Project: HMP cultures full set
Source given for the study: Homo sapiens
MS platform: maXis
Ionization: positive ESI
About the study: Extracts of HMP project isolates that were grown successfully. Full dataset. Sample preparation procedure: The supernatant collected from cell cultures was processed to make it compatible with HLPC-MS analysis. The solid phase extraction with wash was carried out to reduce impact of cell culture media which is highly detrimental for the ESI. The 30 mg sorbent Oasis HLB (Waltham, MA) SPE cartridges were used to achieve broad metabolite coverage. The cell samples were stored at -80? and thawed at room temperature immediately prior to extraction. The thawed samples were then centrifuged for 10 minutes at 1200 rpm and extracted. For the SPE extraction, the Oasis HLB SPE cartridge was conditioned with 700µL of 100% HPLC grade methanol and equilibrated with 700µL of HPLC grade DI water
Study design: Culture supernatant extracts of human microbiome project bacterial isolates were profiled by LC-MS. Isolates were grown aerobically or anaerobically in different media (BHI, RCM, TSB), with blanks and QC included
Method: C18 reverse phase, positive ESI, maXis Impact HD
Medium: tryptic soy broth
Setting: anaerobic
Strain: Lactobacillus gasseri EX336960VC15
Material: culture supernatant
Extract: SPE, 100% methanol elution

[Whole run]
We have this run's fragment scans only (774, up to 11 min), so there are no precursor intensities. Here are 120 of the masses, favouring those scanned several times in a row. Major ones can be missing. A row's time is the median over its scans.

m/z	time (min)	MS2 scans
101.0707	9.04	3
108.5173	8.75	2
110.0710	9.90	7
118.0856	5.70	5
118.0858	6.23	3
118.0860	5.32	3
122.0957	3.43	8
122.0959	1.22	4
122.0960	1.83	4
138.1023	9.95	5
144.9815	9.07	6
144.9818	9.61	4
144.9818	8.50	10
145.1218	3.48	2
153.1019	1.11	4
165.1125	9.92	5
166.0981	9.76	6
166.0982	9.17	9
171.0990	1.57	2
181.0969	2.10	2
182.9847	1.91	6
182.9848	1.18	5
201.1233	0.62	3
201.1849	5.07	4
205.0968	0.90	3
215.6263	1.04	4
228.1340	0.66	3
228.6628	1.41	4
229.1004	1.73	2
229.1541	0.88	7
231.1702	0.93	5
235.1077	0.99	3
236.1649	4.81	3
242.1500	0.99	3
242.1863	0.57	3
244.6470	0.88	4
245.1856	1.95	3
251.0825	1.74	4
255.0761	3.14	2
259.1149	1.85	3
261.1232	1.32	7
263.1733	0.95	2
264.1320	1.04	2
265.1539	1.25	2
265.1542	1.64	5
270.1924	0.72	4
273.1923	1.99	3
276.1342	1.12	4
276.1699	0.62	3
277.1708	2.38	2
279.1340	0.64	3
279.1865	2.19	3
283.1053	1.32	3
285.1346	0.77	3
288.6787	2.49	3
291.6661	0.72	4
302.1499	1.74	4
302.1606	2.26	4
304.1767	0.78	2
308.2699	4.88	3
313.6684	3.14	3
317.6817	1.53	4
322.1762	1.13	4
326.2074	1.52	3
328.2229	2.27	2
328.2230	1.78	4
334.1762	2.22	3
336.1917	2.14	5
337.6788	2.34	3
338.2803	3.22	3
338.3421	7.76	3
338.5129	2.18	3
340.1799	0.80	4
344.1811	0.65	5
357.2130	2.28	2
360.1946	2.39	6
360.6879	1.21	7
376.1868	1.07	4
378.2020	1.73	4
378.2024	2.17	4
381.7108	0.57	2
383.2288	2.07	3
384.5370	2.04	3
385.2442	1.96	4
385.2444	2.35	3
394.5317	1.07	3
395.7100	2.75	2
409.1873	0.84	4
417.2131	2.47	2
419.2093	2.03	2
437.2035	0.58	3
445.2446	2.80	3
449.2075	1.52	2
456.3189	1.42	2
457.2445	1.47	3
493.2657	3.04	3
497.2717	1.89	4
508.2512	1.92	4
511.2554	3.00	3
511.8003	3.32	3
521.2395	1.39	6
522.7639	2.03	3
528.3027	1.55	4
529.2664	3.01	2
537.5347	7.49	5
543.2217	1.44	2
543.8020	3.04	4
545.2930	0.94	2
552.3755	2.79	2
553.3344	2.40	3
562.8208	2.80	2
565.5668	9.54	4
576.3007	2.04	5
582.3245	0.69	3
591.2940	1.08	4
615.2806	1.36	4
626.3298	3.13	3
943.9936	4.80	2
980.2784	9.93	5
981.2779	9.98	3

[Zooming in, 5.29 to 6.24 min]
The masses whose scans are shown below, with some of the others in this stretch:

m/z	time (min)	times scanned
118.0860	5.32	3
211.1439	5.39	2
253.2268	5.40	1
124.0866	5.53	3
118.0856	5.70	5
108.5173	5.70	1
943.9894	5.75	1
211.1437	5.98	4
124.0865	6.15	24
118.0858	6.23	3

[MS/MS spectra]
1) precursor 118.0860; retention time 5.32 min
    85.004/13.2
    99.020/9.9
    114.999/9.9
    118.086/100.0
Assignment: The ion is C5H12NO2+.

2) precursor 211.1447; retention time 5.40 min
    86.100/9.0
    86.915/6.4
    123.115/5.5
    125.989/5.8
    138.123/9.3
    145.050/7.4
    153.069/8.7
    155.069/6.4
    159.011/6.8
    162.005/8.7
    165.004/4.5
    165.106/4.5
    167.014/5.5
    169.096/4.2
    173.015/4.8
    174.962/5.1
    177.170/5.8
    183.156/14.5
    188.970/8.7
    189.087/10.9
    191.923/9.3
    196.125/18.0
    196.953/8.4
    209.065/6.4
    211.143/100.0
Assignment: The ion is C11H19N2O2+. A better scan would help confirm this.

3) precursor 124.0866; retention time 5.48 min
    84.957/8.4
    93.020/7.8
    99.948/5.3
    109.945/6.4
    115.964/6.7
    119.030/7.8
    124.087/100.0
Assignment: Best ion formula, uncertain: C6H10N3+.

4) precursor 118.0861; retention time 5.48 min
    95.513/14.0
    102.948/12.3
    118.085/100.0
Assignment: Best ion formula, uncertain: C5H12NO2+. A better scan would help confirm this.

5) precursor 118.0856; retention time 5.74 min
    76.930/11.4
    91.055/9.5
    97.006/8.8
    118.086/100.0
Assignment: The ion is C5H12NO2+.

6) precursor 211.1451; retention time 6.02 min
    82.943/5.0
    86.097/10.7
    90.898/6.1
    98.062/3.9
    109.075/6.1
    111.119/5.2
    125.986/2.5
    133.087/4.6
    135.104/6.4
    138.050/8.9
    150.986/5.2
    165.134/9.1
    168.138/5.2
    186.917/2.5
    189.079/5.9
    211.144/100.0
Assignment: The ion is C11H19N2O2+. A better scan would help confirm this.

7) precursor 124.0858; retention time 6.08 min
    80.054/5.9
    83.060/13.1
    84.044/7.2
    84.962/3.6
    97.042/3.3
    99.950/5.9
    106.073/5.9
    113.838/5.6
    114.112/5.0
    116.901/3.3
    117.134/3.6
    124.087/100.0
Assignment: Best ion formula, uncertain: C6H10N3+. A better scan would help confirm this.

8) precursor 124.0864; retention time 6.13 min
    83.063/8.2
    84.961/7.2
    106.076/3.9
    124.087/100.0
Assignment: Best ion formula, uncertain: C6H10N3+.

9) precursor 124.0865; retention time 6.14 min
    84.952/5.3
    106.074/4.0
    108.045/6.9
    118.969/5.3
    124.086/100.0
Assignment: Best ion formula, uncertain: C6H10N3+.

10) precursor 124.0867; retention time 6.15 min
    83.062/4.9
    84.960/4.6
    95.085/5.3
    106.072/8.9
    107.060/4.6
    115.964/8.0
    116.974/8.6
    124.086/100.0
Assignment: The ion is C6H10N3+.

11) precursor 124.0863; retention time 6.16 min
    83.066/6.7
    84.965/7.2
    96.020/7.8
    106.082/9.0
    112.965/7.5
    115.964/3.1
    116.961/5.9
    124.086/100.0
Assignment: The ion is C6H10N3+. A better scan would help confirm this.

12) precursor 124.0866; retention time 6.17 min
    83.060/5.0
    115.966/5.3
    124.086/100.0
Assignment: The ion is C6H10N3+. A better scan would help confirm this.

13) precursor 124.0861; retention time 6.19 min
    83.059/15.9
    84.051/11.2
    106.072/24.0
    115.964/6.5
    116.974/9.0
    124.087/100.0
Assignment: Best ion formula, uncertain: C6H10N3+.

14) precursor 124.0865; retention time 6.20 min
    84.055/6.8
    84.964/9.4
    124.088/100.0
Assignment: Best ion formula, uncertain: C6H10N3+. A better scan would help confirm this.

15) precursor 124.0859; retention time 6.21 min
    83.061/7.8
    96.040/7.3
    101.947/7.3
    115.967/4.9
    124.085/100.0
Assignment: Best ion formula, uncertain: C6H10N3+. A better scan would help confirm this.

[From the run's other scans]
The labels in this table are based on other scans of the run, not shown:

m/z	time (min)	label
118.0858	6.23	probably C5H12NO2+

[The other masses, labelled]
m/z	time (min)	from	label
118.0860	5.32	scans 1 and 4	probably C5H12NO2+
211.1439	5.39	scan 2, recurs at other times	probably C11H19N2O2+ (perhaps background, or a peak's tail)
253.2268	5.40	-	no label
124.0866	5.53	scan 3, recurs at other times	tentatively C6H10N3+ (perhaps background, or a peak's tail)
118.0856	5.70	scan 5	probably C5H12NO2+
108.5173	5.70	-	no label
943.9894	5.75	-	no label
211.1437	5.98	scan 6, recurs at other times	probably C11H19N2O2+ (perhaps background, or a peak's tail)
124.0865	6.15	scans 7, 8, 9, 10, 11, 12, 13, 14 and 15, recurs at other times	tentatively C6H10N3+ (perhaps background, or a peak's tail)